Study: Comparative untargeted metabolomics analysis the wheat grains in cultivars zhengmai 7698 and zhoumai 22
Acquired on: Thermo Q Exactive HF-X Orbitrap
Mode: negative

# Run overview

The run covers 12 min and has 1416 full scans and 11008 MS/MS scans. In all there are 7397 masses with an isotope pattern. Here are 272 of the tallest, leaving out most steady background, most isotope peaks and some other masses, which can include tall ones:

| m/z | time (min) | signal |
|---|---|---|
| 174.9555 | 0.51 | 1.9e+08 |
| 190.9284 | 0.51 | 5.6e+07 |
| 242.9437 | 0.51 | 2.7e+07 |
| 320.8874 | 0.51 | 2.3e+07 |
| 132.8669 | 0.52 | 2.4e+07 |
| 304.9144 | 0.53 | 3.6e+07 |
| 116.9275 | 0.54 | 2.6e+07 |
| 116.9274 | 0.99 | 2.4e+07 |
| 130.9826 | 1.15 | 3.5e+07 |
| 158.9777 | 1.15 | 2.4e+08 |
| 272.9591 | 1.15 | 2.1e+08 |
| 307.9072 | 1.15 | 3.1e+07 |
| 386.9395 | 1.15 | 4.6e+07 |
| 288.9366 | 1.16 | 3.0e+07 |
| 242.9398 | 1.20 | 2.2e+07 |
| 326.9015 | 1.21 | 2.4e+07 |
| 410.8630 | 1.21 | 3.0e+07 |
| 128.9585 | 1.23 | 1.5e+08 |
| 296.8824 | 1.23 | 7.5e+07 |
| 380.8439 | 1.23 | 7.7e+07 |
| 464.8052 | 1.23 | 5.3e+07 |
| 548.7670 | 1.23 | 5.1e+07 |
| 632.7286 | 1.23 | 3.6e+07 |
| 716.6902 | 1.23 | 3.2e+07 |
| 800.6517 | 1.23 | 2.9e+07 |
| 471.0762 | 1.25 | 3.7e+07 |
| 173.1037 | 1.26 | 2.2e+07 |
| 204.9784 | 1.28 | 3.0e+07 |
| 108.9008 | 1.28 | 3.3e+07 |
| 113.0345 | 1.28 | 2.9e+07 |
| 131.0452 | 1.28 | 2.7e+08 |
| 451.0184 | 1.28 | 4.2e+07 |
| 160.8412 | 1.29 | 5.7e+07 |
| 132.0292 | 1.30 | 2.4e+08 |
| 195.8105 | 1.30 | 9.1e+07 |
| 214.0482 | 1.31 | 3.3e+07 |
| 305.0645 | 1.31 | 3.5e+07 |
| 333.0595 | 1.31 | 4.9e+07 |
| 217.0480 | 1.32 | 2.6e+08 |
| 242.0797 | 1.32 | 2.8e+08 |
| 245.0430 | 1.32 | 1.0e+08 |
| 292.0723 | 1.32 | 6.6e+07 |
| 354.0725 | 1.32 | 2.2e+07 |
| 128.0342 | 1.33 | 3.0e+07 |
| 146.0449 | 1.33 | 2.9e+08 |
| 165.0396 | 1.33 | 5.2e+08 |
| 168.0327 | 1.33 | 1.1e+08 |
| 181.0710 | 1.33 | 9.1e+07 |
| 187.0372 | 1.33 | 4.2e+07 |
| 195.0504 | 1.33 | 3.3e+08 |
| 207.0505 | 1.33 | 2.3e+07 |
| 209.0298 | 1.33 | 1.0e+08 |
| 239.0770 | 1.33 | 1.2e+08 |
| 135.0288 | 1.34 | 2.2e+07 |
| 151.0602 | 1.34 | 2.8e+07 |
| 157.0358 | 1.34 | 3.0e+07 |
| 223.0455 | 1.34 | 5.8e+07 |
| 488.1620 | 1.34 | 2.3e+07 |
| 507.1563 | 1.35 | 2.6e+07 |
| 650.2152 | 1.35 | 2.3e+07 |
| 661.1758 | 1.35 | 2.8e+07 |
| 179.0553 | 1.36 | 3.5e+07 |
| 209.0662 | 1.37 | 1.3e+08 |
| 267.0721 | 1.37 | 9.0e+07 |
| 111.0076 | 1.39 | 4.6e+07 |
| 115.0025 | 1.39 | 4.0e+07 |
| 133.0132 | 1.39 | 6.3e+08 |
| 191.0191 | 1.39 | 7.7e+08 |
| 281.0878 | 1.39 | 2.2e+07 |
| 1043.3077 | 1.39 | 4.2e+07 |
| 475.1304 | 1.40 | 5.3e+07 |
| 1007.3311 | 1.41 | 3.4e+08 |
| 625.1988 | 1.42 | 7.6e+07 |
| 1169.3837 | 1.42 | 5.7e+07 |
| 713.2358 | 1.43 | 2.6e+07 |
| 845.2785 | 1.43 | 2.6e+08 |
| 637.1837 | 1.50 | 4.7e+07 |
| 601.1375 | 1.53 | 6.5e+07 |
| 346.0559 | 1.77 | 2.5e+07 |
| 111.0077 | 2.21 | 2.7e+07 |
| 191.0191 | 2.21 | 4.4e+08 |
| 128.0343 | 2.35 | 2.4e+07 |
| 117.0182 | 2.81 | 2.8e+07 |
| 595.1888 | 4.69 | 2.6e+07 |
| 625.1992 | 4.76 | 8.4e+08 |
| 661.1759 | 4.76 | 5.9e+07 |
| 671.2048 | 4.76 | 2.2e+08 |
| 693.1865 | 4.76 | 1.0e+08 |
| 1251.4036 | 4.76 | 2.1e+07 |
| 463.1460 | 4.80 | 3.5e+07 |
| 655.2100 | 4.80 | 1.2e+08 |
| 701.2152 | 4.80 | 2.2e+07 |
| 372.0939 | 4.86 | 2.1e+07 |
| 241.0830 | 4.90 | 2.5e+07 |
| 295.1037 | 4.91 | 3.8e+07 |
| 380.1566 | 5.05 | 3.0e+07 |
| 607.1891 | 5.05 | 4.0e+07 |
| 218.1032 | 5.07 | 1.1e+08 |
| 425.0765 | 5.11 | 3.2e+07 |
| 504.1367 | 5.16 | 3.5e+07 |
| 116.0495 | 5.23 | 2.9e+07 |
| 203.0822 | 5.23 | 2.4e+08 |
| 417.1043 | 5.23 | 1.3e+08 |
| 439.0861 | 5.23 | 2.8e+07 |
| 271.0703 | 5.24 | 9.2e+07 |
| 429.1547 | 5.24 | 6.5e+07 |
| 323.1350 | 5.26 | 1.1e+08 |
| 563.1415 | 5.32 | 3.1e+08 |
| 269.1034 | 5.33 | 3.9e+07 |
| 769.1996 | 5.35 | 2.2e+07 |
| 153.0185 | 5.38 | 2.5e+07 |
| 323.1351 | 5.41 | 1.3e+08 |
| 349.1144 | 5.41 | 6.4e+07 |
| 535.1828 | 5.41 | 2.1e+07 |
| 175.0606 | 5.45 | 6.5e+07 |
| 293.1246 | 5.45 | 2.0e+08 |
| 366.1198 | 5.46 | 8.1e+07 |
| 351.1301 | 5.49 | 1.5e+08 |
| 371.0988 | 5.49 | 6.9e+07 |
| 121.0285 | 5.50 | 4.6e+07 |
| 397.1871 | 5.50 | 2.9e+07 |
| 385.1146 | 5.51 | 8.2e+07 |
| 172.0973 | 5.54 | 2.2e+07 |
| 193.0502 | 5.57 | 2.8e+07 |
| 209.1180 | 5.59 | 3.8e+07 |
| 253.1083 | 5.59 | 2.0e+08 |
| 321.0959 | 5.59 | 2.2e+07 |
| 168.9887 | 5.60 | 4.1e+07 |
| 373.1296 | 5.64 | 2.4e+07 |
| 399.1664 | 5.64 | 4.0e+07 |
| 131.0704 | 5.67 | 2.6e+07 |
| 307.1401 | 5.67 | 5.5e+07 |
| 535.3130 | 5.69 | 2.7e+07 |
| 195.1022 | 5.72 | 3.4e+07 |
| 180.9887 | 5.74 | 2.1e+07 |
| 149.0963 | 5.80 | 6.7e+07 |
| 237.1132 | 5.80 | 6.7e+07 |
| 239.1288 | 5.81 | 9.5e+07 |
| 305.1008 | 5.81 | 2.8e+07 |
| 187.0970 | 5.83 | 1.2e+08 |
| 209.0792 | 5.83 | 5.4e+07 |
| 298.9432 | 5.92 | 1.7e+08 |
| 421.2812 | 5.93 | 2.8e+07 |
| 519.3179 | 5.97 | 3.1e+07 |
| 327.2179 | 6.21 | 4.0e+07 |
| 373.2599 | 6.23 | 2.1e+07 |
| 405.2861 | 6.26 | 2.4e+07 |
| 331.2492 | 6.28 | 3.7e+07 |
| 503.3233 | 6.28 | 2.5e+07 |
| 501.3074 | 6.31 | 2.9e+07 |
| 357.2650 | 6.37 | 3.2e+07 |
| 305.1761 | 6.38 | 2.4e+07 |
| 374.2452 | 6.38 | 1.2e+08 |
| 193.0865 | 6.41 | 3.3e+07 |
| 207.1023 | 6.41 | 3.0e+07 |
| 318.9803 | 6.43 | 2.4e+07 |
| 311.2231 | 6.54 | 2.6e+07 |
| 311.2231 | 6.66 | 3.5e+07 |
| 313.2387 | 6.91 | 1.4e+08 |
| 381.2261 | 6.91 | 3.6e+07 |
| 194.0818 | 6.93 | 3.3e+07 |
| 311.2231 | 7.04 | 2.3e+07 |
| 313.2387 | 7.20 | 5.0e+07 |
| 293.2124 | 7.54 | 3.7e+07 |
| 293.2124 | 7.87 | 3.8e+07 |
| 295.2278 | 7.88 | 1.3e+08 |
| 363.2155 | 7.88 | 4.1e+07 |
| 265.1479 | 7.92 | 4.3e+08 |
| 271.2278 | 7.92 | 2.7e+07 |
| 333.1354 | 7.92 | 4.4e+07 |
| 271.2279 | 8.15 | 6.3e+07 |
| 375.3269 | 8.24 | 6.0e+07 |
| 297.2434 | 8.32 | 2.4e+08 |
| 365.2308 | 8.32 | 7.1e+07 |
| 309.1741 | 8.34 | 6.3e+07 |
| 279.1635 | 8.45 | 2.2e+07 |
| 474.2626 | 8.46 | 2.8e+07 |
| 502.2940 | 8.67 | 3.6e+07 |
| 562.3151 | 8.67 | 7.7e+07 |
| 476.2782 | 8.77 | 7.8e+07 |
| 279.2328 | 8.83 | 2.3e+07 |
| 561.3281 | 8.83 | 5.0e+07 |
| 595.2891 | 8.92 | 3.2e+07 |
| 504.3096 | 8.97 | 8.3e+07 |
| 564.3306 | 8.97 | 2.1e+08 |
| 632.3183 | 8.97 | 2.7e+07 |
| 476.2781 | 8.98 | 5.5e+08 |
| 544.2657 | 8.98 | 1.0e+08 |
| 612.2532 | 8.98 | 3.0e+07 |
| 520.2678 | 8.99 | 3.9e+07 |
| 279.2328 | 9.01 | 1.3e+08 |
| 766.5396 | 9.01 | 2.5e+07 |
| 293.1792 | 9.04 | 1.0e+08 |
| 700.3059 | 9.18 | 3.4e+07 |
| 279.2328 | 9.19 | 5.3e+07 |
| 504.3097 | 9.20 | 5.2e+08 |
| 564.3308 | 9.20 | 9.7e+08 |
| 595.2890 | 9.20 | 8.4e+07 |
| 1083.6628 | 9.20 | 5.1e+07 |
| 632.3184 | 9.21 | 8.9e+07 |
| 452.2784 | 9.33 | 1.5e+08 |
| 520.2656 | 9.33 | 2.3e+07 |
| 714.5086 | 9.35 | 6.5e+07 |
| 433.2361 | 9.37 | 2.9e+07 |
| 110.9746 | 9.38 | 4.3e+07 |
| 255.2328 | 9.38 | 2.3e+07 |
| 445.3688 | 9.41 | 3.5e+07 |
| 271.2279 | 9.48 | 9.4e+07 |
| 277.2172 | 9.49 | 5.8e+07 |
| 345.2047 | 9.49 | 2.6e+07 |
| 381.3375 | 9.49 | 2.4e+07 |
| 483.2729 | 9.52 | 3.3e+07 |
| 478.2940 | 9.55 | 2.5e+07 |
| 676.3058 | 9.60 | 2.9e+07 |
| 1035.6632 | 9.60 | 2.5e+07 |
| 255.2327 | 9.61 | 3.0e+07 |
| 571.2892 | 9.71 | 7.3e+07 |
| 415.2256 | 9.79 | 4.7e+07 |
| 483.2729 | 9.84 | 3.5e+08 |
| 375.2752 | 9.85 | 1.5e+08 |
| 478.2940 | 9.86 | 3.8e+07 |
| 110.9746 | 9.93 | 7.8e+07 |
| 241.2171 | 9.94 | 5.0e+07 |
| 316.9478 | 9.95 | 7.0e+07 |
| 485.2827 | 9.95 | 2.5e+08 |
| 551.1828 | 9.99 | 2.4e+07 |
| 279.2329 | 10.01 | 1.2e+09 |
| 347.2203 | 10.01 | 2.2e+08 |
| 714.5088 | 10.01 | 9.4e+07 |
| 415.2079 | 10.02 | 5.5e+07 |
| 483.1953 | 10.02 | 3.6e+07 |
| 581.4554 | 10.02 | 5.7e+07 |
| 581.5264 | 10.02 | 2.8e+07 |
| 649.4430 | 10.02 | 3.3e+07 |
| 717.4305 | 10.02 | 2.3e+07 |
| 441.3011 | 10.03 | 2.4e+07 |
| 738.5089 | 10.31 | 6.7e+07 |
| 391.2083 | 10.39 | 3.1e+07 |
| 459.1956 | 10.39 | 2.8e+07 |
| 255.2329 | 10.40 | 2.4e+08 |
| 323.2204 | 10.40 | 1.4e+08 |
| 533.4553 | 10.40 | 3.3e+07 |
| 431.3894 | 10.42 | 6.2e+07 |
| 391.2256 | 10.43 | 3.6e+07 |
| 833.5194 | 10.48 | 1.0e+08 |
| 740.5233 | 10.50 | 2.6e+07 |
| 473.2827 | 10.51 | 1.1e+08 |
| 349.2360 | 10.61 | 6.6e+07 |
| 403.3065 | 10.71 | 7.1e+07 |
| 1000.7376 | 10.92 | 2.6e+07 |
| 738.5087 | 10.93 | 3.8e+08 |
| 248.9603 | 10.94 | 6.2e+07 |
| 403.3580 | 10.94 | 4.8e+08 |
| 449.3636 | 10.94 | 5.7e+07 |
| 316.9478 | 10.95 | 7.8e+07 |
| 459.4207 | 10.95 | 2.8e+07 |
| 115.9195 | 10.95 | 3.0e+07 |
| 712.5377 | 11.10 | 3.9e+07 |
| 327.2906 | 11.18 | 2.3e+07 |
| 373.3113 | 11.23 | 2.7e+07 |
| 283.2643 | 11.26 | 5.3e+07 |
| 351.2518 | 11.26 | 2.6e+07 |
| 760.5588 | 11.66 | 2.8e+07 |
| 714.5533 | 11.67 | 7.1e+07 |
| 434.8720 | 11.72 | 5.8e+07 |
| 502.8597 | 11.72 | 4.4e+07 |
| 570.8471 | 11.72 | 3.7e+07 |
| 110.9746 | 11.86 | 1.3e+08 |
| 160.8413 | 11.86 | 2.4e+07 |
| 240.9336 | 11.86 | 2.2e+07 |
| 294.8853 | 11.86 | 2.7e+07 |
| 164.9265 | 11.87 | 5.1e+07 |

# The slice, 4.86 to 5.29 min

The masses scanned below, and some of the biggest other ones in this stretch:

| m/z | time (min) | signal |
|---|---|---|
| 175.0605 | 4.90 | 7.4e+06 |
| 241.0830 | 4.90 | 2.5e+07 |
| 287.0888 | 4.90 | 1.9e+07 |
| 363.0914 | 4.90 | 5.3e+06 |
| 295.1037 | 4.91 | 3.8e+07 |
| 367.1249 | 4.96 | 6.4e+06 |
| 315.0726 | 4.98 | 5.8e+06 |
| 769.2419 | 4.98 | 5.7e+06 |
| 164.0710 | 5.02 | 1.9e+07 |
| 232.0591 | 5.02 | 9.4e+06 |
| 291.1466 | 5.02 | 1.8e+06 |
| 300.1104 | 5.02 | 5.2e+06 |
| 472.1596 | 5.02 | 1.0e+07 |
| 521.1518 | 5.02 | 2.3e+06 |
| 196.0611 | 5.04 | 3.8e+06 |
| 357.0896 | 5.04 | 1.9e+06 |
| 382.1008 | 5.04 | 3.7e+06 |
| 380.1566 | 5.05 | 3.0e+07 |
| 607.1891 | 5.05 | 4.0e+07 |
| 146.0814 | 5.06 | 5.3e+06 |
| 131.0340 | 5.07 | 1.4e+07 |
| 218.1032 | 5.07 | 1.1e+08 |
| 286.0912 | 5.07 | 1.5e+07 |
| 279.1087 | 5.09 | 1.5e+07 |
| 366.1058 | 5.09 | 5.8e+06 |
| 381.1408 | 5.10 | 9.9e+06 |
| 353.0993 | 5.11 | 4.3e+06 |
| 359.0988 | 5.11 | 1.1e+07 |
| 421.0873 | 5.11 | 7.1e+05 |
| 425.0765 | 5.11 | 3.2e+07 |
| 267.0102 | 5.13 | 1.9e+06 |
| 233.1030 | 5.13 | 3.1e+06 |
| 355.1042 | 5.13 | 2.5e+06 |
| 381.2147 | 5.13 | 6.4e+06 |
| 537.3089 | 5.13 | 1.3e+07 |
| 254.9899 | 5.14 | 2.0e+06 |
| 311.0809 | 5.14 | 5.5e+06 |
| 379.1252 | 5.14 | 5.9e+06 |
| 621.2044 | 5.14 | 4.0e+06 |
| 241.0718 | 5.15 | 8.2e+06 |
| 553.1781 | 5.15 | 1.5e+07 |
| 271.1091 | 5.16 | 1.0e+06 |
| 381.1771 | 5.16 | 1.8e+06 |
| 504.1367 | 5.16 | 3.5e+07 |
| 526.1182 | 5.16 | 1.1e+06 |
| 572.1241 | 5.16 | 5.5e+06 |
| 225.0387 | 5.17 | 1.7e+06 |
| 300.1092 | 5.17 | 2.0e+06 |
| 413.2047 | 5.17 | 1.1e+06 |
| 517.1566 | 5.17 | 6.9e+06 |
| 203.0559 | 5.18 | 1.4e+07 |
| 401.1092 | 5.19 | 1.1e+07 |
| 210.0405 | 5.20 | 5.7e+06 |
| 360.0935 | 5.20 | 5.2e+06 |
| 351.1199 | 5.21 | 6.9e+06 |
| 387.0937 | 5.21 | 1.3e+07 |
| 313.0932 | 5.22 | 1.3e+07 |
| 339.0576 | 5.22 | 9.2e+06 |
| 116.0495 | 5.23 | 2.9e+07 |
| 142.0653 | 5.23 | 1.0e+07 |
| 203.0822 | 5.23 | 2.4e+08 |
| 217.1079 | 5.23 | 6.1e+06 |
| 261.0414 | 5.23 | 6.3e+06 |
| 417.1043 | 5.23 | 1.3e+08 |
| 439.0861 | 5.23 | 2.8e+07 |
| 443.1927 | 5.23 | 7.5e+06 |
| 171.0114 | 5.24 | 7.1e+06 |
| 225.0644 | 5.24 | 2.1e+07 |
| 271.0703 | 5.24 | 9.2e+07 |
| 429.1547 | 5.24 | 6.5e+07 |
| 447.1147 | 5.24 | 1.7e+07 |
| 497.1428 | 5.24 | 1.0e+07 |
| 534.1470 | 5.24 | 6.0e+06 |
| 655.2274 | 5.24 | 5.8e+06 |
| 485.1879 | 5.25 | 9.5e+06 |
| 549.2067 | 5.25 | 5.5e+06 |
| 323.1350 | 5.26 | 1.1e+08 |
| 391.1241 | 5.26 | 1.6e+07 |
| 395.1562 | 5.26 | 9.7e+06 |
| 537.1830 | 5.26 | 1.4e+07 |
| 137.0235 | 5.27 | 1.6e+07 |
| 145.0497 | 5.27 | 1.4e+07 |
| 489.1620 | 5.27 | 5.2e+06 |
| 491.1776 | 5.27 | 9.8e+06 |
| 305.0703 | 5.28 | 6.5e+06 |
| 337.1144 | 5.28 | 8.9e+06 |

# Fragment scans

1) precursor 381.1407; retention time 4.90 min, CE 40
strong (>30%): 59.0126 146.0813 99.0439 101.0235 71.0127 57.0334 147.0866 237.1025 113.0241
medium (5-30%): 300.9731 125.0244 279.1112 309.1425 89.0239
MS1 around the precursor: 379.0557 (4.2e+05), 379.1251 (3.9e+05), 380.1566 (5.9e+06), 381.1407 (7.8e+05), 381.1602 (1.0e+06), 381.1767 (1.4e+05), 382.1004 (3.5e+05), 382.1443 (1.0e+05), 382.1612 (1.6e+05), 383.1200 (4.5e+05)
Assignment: Composition C15H25O11-; not identified further.
Annotated peaks:
- 57.0334 C3H5O-
- 59.0126 C2H3O2-
- 71.0127 C3H3O2-
- 89.0239 C3H5O3-
- 99.0439 C5H7O2-
- 101.0235 C4H5O3-
- 113.0241 C5H5O3-
- 125.0244 C6H5O3-

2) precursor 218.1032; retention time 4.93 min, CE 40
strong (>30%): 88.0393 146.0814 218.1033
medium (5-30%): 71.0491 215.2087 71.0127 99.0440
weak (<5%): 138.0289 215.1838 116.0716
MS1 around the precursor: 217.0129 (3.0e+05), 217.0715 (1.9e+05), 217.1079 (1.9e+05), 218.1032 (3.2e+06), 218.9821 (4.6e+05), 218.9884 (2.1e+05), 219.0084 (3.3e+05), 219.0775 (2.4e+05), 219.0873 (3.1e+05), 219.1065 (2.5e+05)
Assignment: Putatively pantothenic acid (C9H17NO5, [M-H]-): OCC(C)(C)C(O)C(=O)NCCC(=O)O. Belongs to Organic oxygen compounds / Organooxygen compounds.
Annotated peaks:
- 71.0127 C3H3O2- loss of C6H13NO3
- 71.0491 C4H7O- (*C(C)(C)CO)
- 88.0393 C3H6NO2- loss of C6H10O3
- 99.0440 C5H7O2- loss of C4H9NO3
- 116.0716 C5H10NO2- loss of C4H6O3
- 146.0814 C6H12NO3- (*NC(=O)C(O)C(C)(C)CO)
- 218.1033 C9H16NO5- (precursor)

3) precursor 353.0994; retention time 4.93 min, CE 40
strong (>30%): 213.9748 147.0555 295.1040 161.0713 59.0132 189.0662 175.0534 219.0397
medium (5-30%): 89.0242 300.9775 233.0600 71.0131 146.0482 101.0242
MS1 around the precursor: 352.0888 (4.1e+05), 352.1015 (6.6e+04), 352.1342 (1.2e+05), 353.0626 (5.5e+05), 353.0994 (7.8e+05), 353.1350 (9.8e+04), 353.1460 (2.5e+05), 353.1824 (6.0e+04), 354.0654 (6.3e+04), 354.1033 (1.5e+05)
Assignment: Ranked ion formulas (unconfirmed): C15H17N2O8- 0.70. If right, neutral C15H18N2O8, [M-H]-. Under C15H17N2O8-: fragments: 219.0397 C10H7N2O4-, 189.0662 C10H9N2O2-, 161.0713 C9H9N2O-, 147.0555 C8H7N2O-, 101.0242 C4H5O3-, 89.0242 C3H5O3-, 71.0131 C3H3O2-, 59.0132 C2H3O2-. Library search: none. The spectrum may be mixed.

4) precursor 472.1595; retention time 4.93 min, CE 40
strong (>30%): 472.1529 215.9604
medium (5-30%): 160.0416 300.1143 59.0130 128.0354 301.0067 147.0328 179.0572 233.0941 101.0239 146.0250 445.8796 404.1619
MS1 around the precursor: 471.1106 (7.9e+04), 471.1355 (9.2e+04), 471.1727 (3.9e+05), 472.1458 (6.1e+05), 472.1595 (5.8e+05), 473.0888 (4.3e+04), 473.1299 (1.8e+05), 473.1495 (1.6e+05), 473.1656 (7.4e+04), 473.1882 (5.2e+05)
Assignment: Formula: undetermined. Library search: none. The spectrum may be mixed.

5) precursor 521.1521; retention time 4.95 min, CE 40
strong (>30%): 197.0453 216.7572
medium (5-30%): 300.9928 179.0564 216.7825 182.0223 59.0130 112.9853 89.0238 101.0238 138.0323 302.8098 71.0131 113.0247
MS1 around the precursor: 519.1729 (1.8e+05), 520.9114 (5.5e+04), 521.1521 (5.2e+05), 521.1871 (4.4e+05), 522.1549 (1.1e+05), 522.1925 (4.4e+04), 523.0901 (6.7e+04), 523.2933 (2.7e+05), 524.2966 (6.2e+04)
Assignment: Composition C21H29O15-; not identified further. This scan alone may not settle the call.

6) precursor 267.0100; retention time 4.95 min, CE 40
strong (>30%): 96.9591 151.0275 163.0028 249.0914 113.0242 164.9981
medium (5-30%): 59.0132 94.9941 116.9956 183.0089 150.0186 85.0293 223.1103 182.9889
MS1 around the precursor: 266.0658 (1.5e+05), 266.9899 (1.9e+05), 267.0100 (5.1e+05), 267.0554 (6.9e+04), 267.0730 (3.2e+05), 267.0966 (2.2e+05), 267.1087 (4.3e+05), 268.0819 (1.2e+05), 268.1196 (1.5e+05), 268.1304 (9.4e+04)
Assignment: Formula: undetermined. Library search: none. The spectrum may be mixed.

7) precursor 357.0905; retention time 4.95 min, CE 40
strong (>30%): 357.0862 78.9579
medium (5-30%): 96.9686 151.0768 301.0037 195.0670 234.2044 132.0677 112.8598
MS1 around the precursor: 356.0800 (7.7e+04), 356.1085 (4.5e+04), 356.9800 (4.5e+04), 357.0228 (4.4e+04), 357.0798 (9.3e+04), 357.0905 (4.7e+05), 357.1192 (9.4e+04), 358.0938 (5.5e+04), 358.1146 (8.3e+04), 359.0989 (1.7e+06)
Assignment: Ion formula probably C11H22N2O7PS-.
Annotated peaks:
- 78.9579 O3P-
- 96.9686 H2O4P-
- 357.0862 C11H22N2O7PS- (precursor)

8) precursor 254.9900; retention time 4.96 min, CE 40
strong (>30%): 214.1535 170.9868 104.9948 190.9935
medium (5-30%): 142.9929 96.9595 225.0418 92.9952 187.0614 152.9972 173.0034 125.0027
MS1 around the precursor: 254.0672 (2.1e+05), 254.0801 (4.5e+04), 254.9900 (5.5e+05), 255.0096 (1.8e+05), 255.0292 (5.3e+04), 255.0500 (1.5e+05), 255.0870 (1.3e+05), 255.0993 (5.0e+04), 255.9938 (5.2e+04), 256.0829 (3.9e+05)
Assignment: Ion formula probably C6H2F7O3-. This scan alone may not settle the call. The spectrum may be mixed.

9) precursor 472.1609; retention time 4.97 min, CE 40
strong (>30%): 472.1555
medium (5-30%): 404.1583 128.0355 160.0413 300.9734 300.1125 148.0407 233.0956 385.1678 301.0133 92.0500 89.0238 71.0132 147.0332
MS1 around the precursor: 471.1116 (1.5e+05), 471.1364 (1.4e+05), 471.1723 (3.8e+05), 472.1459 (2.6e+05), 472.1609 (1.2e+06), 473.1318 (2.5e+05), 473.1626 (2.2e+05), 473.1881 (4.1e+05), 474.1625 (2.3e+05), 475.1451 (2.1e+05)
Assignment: Reads as metal adduct ion.

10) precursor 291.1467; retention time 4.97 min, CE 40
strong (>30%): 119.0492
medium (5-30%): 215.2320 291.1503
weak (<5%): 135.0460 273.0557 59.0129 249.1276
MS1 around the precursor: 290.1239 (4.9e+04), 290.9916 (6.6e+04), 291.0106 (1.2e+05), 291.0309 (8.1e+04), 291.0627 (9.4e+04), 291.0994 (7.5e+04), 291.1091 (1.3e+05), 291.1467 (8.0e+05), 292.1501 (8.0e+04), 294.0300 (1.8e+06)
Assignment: Ranked ion formulas (unconfirmed): C14H19N4O3- 0.39. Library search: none.

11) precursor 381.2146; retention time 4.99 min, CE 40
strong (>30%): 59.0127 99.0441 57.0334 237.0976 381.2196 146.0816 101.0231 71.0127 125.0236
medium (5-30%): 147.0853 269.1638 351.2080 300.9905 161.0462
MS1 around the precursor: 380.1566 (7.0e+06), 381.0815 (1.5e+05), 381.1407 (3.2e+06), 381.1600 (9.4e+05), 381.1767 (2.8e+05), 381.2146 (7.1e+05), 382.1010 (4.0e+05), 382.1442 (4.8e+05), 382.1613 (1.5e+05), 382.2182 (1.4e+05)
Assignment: Ranked ion formulas (unconfirmed): C18H29N4O5- 0.86. If right, neutral C18H30N4O5, [M-H]-. Under C18H29N4O5-: assigned product ions: 269.1638 C17H21N2O-, 237.0976 C10H13N4O3-, 161.0462 C7H5N4O-, 146.0816 C6H12NO3-, 125.0236 C6H5O3-, 101.0231 C4H5O3-, 99.0441 C5H7O2-, 71.0127 C3H3O2-, 59.0127 C2H3O2-, 57.0334 C3H5O-. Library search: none. The spectrum may be mixed.

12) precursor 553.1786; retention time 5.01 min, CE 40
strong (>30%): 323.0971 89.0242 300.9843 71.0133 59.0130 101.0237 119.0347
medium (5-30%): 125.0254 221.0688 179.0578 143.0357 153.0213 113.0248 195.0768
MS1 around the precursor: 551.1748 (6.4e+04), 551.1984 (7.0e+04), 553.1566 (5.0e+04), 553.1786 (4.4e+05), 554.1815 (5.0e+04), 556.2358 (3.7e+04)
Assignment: Composition C22H33O16-; not identified further.
Annotated peaks:
- 59.0130 C2H3O2-
- 71.0133 C3H3O2-
- 89.0242 C3H5O3-
- 101.0237 C4H5O3-
- 119.0347 C4H7O4-
- 323.0971 C12H19O10-

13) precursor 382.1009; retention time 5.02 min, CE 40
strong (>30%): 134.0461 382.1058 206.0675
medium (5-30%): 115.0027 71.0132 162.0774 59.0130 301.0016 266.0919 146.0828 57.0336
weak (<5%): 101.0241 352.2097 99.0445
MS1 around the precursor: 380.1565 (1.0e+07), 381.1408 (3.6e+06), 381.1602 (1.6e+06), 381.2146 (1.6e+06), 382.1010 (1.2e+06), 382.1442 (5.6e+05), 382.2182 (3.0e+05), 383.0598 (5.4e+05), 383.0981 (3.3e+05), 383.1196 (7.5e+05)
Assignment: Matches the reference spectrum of S-N6-succinyladenosine. Formula C14H17N5O8, ion [M-H]-, structure O=C(O)CC(Nc1ncnc2c1ncn2C1OC(CO)C(O)C1O)C(=O)O. Belongs to Nucleosides, nucleotides, and analogues > Purine nucleosides.
Annotated peaks:
- 71.0132 C3H3O2-
- 115.0027 C4H3O4- (*C(CC(=O)O)C(=O)O)
- 134.0461 C5H4N5- deprotonated adenine
- 162.0774 C7H8N5-
- 206.0675 C8H8N5O2- loss of C6H8O6

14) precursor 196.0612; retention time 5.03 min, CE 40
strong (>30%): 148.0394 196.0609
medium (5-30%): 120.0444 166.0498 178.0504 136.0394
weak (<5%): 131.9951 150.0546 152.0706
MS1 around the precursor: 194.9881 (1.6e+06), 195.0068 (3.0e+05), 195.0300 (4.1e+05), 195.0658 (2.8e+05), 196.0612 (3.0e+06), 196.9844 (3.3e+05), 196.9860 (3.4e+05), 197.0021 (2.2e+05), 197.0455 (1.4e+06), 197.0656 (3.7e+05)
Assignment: Ion C9H10NO4-, likely [M-H]- of C9H11NO4; structure open.
Annotated peaks:
- 120.0444 C7H6NO- loss of C2H4O3
- 136.0394 C7H6NO2- loss of C2H4O2
- 148.0394 C8H6NO2- loss of CH4O2
- 166.0498 C8H8NO3- loss of CH2O
- 178.0504 C9H8NO3- loss of H2O
- 196.0609 C9H10NO4- (precursor)

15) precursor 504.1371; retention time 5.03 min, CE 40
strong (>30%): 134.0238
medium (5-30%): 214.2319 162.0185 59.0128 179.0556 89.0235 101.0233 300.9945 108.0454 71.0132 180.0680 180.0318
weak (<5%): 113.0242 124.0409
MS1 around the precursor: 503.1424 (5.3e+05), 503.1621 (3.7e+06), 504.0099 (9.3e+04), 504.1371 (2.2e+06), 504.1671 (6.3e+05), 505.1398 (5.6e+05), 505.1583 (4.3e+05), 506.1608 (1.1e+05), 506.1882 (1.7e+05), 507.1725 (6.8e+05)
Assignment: [M-H]- of C20H27NO14: DIBOA + O-Hex-Hex, O=C1C(OC2OC(CO)C(OC3OC(CO)C(O)C(O)C3O)C(O)C2O)Oc2ccccc2N1O, or an isomer much like it. Class: Benzoxazines.
Annotated peaks:
- 59.0128 C2H3O2-
- 71.0132 C3H3O2-
- 89.0235 C3H5O3-
- 101.0233 C4H5O3-
- 108.0454 C6H6NO-
- 134.0238 C7H4NO2-
- 179.0556 C6H11O6-
Candidates for C20H27NO14 [M-H]-, with the chance of each:
- 13% DIBOA + O-Hex-Hex, O=C1C(OC2OC(CO)C(OC3OC(CO)C(O)C(O)C3O)C(O)C2O)Oc2ccccc2N1O
- 6% O=C1C(OC2OC(CO)C(O)C(OC3OC(CO)C(O)C(O)C3O)C2O)Oc2ccccc2N1O (in silico)
- 81% none of these

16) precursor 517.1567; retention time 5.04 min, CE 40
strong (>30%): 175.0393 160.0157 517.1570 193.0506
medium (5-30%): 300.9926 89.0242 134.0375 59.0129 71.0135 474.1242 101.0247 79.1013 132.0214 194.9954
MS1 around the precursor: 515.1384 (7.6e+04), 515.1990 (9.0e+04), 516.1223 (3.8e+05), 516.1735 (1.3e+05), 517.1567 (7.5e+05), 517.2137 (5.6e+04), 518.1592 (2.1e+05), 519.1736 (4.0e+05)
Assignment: [M-H]- of Sibiricose A5 (C22H30O14); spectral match. COc1cc(C=CC(=O)OC2C(O)C(CO)OC2(CO)OC2OC(CO)C(O)C(O)C2O)ccc1O Isomers are not excluded. (Phenylpropanoids and polyketides > Cinnamic acids and derivatives).
Annotated peaks:
- 59.0129 C2H3O2-
- 71.0135 C3H3O2-
- 89.0242 C3H5O3-
- 175.0393 C10H7O3-
- 517.1570 C22H29O14- (precursor)

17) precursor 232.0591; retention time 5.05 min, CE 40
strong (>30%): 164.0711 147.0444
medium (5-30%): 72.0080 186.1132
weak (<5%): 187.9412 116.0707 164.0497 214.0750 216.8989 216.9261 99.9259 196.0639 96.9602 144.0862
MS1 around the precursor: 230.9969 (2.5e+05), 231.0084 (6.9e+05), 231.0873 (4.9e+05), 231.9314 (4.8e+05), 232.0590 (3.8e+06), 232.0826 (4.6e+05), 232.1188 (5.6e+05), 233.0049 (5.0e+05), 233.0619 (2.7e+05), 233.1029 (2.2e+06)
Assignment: C9H11NO2, seen as [M-H+HCOONa]-; assigned to Phenylalanine, NC(Cc1ccccc1)C(=O)O. Class: Carboxylic acids and derivatives. This ion alone may not settle the call.
Annotated peaks:
- 72.0080 C2H2NO2- loss of C8H9NaO2
- 147.0444 C9H7O2- (*C(Cc1ccccc1)C(=O)O)
- 164.0711 C9H10NO2- loss of CHNaO2

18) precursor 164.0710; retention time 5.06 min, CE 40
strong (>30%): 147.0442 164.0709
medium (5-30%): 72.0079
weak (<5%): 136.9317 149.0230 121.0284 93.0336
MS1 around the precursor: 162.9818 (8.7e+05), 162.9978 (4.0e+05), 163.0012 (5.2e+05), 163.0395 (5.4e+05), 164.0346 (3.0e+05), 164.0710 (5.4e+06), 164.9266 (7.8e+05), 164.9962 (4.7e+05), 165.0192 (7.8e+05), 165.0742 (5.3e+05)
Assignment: Comes out with scan 17, and together they fit one molecule, C9H11NO2, as [M-H+HCOONa]- there and [M-H]- here. C9H11NO2, seen as [M-H]-; assigned to Phenylalanine, NC(Cc1ccccc1)C(=O)O. Class: Carboxylic acids and derivatives.
Annotated peaks:
- 72.0079 C2H2NO2- loss of C7H8
- 147.0442 C9H7O2- loss of NH3
- 164.0709 C9H10NO2- (precursor)
Candidates for C9H11NO2 [M-H]-, with the chance of each:
- 97% Phenylalanine, NC(Cc1ccccc1)C(=O)O
- 3% none of these

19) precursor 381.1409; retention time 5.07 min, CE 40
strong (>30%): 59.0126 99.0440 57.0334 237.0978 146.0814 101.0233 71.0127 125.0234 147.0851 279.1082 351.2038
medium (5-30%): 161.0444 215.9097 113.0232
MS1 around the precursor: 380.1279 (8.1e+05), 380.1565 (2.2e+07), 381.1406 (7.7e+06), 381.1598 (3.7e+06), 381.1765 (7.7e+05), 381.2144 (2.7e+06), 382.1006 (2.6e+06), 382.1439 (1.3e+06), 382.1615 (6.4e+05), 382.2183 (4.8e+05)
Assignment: Ion C15H25O11-, likely [M-H]- of C15H26O11; structure open.
Annotated peaks:
- 57.0334 C3H5O-
- 59.0126 C2H3O2-
- 71.0127 C3H3O2-
- 99.0440 C5H7O2-
- 101.0233 C4H5O3-
- 113.0232 C5H5O3-
- 125.0234 C6H5O3-
- 161.0444 C6H9O5-

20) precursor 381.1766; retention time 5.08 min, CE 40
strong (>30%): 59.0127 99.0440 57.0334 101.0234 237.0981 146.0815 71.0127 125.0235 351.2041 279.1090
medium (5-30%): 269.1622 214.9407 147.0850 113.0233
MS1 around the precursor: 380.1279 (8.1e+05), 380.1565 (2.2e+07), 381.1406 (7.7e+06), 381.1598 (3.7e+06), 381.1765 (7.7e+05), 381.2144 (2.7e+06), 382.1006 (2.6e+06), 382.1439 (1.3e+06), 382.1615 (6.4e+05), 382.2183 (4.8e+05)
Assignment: Composition C16H29O10-; not identified further.
Annotated peaks:
- 57.0334 C3H5O-
- 59.0127 C2H3O2-
- 71.0127 C3H3O2-
- 99.0440 C5H7O2-
- 101.0234 C4H5O3-
- 113.0233 C5H5O3-
- 125.0235 C6H5O3-

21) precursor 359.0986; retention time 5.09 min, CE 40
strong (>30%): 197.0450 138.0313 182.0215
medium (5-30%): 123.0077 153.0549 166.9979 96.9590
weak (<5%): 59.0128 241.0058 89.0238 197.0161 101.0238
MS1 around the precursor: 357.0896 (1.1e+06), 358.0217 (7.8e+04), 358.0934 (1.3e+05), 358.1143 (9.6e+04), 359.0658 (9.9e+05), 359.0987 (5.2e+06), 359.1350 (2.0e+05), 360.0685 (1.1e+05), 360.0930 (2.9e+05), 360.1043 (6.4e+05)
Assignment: Composition C15H19O10-; not identified further. Class: Tannins.
Annotated peaks:
- 138.0313 C7H6O3-•
- 153.0549 C8H9O3-
- 182.0215 C8H6O5-•
- 197.0450 C9H9O5- loss of C6H10O5

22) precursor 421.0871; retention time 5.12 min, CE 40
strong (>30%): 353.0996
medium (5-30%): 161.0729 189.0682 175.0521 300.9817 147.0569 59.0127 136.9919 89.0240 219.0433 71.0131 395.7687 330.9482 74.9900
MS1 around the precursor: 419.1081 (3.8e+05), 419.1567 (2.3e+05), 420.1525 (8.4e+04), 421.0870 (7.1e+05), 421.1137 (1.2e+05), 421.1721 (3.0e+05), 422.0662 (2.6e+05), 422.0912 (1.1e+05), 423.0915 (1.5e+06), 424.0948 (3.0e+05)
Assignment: Ion formula probably C16H18N2NaO10-. This ion alone may not settle the call.

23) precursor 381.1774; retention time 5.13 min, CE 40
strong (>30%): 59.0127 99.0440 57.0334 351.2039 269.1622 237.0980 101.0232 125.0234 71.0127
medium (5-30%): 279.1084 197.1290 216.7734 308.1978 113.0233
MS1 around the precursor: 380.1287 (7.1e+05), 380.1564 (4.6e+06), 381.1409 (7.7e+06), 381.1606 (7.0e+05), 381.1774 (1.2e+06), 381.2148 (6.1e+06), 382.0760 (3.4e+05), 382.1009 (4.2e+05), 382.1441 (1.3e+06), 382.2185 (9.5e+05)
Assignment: Composition C16H29O10-; not identified further.
Annotated peaks:
- 57.0334 C3H5O-
- 59.0127 C2H3O2-
- 71.0127 C3H3O2-
- 99.0440 C5H7O2-
- 101.0232 C4H5O3-
- 113.0233 C5H5O3-
- 125.0234 C6H5O3-

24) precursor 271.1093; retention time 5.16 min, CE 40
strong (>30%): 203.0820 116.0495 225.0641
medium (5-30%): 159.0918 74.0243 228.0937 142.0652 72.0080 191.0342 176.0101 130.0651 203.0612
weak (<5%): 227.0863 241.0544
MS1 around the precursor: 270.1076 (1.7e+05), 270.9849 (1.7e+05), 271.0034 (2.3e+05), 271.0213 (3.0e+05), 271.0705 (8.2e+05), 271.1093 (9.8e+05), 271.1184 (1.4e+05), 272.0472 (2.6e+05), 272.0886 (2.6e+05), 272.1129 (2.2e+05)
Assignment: Ion formula probably C15H15N2O3-. The spectrum may be mixed.
Annotated peaks:
- 72.0080 C2H2NO2- loss of C13H13NO
- 74.0243 C2H4NO2- loss of C13H11NO
- 116.0495 C8H6N- loss of C7H9NO3
- 130.0651 C9H8N- loss of C6H7NO3
- 142.0652 C10H8N- loss of C5H7NO3
- 159.0918 C10H11N2- loss of C5H4O3
- 203.0820 C11H11N2O2- loss of C4H4O
Candidates for C15H16N2O3 [M-H]-, with the chance of each:
- 34% 2-(but-3-enoylamino)-3-(1H-indol-3-yl)propanoic acid, C=CCC(=O)NC(Cc1c[nH]c2ccccc12)C(=O)O
- 66% none of these

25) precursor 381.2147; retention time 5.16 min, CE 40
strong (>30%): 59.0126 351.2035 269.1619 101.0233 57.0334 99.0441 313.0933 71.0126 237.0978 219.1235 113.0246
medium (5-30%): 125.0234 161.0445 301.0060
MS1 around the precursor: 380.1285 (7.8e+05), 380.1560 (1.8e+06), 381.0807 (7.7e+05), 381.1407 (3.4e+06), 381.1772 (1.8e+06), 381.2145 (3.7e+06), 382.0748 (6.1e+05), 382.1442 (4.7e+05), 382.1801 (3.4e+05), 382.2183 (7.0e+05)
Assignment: Formula: undetermined. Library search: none. The spectrum may be mixed.

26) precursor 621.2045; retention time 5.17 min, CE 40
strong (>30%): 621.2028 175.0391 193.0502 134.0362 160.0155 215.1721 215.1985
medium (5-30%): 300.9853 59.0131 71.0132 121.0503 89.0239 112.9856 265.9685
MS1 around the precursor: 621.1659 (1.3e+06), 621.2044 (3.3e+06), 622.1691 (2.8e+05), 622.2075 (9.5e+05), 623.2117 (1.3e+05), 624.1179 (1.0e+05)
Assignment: Formula: undetermined. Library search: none.

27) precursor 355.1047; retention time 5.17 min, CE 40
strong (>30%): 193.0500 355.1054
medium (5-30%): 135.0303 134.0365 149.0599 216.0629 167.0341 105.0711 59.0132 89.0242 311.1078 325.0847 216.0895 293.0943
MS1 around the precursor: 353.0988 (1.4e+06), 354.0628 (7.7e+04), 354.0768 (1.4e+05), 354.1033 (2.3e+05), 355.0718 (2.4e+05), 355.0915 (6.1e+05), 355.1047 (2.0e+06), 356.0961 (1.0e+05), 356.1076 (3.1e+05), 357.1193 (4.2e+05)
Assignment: Formula C16H20O9, ion [M-H]-. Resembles 3-[4-methoxy-2-[(2S,3R,4S,5S,6R)-3,4,5-trihydroxy-6-(hydroxymethyl)oxan-2-yl]oxyphenyl]prop-2-enoic acid (COc1ccc(C=CC(=O)O)c(OC2OC(CO)C(O)C(O)C2O)c1) but not peak for peak; possibly an isomer. Belongs to Organic oxygen compounds > Organooxygen compounds.
Annotated peaks:
- 59.0132 C2H3O2-
- 89.0242 C3H5O3-
- 134.0365 C8H6O2-•
- 149.0599 C9H9O2-
- 193.0500 C10H9O4- loss of C6H10O5

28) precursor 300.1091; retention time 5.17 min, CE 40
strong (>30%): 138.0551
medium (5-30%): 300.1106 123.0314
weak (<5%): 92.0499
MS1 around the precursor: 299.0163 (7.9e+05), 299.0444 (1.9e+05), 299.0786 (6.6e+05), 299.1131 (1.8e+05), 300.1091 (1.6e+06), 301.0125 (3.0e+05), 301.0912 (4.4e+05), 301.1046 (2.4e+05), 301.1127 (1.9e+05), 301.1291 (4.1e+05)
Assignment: Ion C13H18NO7-, likely [M-H]- of C13H19NO7; structure open.
Annotated peaks:
- 138.0551 C7H8NO2- loss of C6H10O5
Candidates for C13H19NO7 [M-H]-, with the chance of each:
- 33% CCC1=C(C)C(=O)N(C2OC(CO)C(O)C(O)C2O)C1=O
- 67% none of these

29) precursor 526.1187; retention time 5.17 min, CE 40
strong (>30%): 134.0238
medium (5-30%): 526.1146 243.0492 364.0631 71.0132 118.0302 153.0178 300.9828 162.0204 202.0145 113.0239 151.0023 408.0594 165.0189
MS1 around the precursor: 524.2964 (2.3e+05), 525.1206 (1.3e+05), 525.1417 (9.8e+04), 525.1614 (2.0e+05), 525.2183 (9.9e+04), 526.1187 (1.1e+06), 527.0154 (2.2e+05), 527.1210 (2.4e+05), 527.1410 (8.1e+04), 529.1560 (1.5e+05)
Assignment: Appears at about the same time as scan 15, and the two masses fit one molecule, C20H27NO14, as [M-H]- there and [M+Na-2H]- here. Likely DIBOA + O-Hex-Hex, O=C1C(OC2OC(CO)C(OC3OC(CO)C(O)C(O)C3O)C(O)C2O)Oc2ccccc2N1O or a close isomer (C20H27NO14, [M+Na-2H]-). Class: Benzoxazines. This ion alone may not settle the call.
Annotated peaks:
- 71.0132 C3H3O2-
- 113.0239 C5H5O3-
- 134.0238 C7H4NO2-
- 153.0178 C7H5O4-
- 165.0189 C8H5O4-
- 243.0492 C10H11O7-
- 364.0631 C14H15NNaO9- loss of C6H10O5
- 526.1146 C20H25NNaO14- (precursor)

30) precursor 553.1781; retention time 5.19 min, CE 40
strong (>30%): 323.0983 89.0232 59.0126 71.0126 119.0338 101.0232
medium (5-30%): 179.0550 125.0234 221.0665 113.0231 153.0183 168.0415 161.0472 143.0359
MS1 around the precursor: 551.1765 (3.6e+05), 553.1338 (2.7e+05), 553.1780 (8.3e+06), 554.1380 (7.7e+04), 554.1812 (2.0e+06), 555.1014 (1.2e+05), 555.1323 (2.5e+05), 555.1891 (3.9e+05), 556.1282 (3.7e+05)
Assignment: Composition C22H33O16-; not identified further.
Annotated peaks:
- 59.0126 C2H3O2-
- 71.0126 C3H3O2-
- 89.0232 C3H5O3-
- 101.0232 C4H5O3-
- 113.0231 C5H5O3-
- 119.0338 C4H7O4-
- 125.0234 C6H5O3-
- 153.0183 C7H5O4-
- 168.0415 C8H8O4-•
- 179.0550 C6H11O6-

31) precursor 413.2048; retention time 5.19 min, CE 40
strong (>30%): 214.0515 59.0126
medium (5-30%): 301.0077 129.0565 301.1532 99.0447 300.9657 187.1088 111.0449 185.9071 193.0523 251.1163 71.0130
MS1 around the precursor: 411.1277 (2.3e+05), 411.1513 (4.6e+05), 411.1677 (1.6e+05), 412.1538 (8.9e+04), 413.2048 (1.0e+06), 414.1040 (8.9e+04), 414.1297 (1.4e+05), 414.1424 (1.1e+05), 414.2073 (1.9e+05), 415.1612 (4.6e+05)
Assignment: Ranked ion formulas (unconfirmed): C18H29N4O7- 0.16. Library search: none.

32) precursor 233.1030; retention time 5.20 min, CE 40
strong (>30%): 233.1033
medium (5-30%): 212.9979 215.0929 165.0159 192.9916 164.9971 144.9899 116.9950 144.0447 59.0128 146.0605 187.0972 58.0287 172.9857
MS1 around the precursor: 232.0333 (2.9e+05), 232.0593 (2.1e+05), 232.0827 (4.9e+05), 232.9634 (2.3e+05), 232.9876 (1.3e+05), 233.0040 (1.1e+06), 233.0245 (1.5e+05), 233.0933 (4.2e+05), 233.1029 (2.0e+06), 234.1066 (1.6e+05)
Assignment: Formula: undetermined. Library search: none. The spectrum may be mixed.

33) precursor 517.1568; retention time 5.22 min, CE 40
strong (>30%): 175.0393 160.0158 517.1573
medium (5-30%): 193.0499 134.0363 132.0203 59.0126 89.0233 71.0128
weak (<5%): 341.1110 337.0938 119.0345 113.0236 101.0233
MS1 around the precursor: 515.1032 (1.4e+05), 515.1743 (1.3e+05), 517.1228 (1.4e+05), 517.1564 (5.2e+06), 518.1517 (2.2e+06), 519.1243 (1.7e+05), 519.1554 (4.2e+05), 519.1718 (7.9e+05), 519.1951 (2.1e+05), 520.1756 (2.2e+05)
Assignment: Ion C22H29O14-, likely [M-H]- of C22H30O14; structure open. Class: Cinnamic acids and derivatives.
Annotated peaks:
- 59.0126 C2H3O2-
- 71.0128 C3H3O2-
- 89.0233 C3H5O3-
- 134.0363 C8H6O2-•
- 175.0393 C10H7O3-
- 193.0499 C10H9O4-
- 517.1573 C22H29O14- (precursor)
Candidates for C22H30O14 [M-H]-, with the chance of each:
- 16% Arillatose B, COc1cc(C=CC(=O)OCC2OC(OC3(CO)OC(CO)C(O)C3O)C(O)C(O)C2O)ccc1O
- 7% COc1cc(C=CC(=O)OCC2OC(CO)(OC3OC(CO)C(O)C(O)C3O)C(O)C2O)ccc1O
- 77% none of these

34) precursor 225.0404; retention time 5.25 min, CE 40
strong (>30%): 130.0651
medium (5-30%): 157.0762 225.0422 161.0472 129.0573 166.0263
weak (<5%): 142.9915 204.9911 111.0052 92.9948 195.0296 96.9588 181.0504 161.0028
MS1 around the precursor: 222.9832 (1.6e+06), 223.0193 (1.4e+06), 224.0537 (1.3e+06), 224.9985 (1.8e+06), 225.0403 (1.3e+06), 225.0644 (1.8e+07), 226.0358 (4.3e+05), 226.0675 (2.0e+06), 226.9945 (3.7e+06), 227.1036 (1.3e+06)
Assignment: Composition C10H9O6-; not identified further. This ion alone may not settle the call. The spectrum may be mixed.

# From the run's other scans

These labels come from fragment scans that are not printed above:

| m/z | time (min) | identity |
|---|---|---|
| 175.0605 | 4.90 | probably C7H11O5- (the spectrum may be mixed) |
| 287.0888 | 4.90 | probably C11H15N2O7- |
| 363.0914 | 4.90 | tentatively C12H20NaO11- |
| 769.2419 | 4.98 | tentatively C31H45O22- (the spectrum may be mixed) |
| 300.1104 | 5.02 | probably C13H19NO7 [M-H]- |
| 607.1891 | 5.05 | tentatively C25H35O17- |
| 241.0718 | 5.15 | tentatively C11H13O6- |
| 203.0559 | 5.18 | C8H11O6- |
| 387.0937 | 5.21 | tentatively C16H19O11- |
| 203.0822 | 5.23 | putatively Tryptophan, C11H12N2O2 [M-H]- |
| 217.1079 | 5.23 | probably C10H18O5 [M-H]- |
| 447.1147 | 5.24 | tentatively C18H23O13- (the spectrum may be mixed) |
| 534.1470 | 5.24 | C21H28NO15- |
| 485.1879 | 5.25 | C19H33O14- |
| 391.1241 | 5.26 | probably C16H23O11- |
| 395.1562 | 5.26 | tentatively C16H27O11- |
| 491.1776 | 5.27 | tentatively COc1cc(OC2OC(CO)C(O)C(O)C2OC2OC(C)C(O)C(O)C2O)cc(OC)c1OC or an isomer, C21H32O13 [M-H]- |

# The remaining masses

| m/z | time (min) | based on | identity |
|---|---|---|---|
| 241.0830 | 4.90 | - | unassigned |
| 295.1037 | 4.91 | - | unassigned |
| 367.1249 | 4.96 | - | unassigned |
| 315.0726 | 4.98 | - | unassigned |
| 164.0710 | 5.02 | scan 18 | Phenylalanine, C9H11NO2 [M-H]- |
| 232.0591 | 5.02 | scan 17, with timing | probably [M-H+HCOONa]- of the molecule that gives 164.0710 (Phenylalanine) |
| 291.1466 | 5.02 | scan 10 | unassigned |
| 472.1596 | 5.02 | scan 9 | probably a metal adduct ion |
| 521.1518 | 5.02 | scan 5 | probably C21H29O15- |
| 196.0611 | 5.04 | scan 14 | probably C9H11NO4 [M-H]- |
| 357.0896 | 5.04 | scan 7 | tentatively C11H22N2O7PS- |
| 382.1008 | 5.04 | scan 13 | putatively S-N6-succinyladenosine, C14H17N5O8 [M-H]- |
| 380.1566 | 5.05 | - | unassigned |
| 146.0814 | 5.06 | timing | probably an in-source fragment of the molecule that gives 218.1032 (putatively pantothenic acid) |
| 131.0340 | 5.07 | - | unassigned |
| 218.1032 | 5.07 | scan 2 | putatively pantothenic acid, C9H17NO5 [M-H]- |
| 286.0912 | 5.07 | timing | probably [M-H+HCOONa]- of the molecule that gives 218.1032 (putatively pantothenic acid) |
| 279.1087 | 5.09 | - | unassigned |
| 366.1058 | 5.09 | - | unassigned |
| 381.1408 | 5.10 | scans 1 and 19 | probably C15H26O11 [M-H]- |
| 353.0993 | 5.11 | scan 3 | unassigned |
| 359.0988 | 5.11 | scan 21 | C15H19O10- |
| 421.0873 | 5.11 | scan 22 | tentatively C16H18N2NaO10- |
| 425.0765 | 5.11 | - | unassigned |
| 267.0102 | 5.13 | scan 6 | unassigned |
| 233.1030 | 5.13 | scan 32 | unassigned |
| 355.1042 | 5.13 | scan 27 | tentatively 3-[4-methoxy-2-[(2S,3R,4S,5S,6R)-3,4,5-trihydroxy-6-(hydroxymethyl)oxan-2-yl]oxyphenyl]prop-2-enoic acid or an isomer, C16H20O9 [M-H]- |
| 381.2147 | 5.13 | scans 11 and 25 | unassigned |
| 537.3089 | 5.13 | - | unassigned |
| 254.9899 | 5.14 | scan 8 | tentatively C6H2F7O3- (the spectrum may be mixed) |
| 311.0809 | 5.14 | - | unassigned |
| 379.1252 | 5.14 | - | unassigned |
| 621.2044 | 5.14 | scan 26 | unassigned |
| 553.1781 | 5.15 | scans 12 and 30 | C22H33O16- |
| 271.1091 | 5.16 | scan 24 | tentatively C15H15N2O3- (the spectrum may be mixed) |
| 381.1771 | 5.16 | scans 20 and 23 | C16H29O10- |
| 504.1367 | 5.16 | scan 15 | DIBOA + O-Hex-Hex or an isomer, C20H27NO14 [M-H]- |
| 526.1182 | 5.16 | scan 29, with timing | probably [M+Na-2H]- of the molecule that gives 504.1367 (DIBOA + O-Hex-Hex or an isomer) |
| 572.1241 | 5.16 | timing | probably [M-H+HCOONa]- of the molecule that gives 504.1367 (DIBOA + O-Hex-Hex or an isomer) |
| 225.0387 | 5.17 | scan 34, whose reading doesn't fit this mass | unassigned |
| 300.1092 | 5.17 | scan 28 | probably C13H19NO7 [M-H]- |
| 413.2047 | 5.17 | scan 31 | unassigned |
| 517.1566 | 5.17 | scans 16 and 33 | putatively Sibiricose A5 or an isomer, C22H30O14 [M-H]- |
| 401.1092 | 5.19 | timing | probably [M+HCOO]- of the molecule that gives 355.1042 (C16H20O9) |
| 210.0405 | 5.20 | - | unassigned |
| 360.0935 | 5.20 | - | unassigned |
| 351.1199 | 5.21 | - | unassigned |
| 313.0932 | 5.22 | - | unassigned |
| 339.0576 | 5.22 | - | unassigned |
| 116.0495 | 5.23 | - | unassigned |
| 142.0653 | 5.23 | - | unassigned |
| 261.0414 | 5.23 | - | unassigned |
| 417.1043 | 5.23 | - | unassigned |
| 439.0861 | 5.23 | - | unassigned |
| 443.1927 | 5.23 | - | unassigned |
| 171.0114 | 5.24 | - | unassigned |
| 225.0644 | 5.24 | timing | probably [M+Na-2H]- of the molecule that gives 203.0822 (putatively Tryptophan) |
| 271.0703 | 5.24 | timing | probably [M-H+HCOONa]- of the molecule that gives 203.0822 (putatively Tryptophan) |
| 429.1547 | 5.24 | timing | probably [2M+Na-2H]- of the molecule that gives 203.0822 (putatively Tryptophan) |
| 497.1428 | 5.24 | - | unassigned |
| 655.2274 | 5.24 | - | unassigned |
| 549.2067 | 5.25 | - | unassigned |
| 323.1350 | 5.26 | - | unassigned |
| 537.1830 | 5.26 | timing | probably [M+HCOO]- of the molecule that gives 491.1776 (C21H32O13) |
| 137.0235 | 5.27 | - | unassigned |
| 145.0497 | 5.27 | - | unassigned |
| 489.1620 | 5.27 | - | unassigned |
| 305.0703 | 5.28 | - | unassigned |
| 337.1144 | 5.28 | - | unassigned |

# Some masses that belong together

- At 5.02 min, 2 masses probably come from one molecule, Phenylalanine (C9H11NO2): 164.0710 [M-H]- and 232.0591 [M-H+HCOONa]-.
- At 5.07 min, 3 masses probably come from one molecule, putatively pantothenic acid (C9H17NO5): 218.1032 [M-H]-, 286.0912 [M-H+HCOONa]- and 146.0814 fragment.
- At 5.13 min, 2 masses probably come from one molecule, tentatively 3-[4-methoxy-2-[(2S,3R,4S,5S,6R)-3,4,5-trihydroxy-6-(hydroxymethyl)oxan-2-yl]oxyphenyl]prop-2-enoic acid or an isomer (C16H20O9): 355.1042 [M-H]- and 401.1092 [M+HCOO]-.
- At 5.16 min, 3 masses probably come from one molecule, DIBOA + O-Hex-Hex or an isomer (C20H27NO14): 504.1367 [M-H]-, 526.1182 [M+Na-2H]- and 572.1241 [M-H+HCOONa]-.
- At 5.23 min, 4 masses probably come from one molecule, putatively Tryptophan (C11H12N2O2): 203.0822 [M-H]-, 225.0644 [M+Na-2H]-, 271.0703 [M-H+HCOONa]- and 429.1547 [2M+Na-2H]-.
- At 5.27 min, 2 masses probably come from one molecule, tentatively COc1cc(OC2OC(CO)C(O)C(O)C2OC2OC(C)C(O)C(O)C2O)cc(OC)c1OC or an isomer (C21H32O13): 491.1776 [M-H]- and 537.1830 [M+HCOO]-.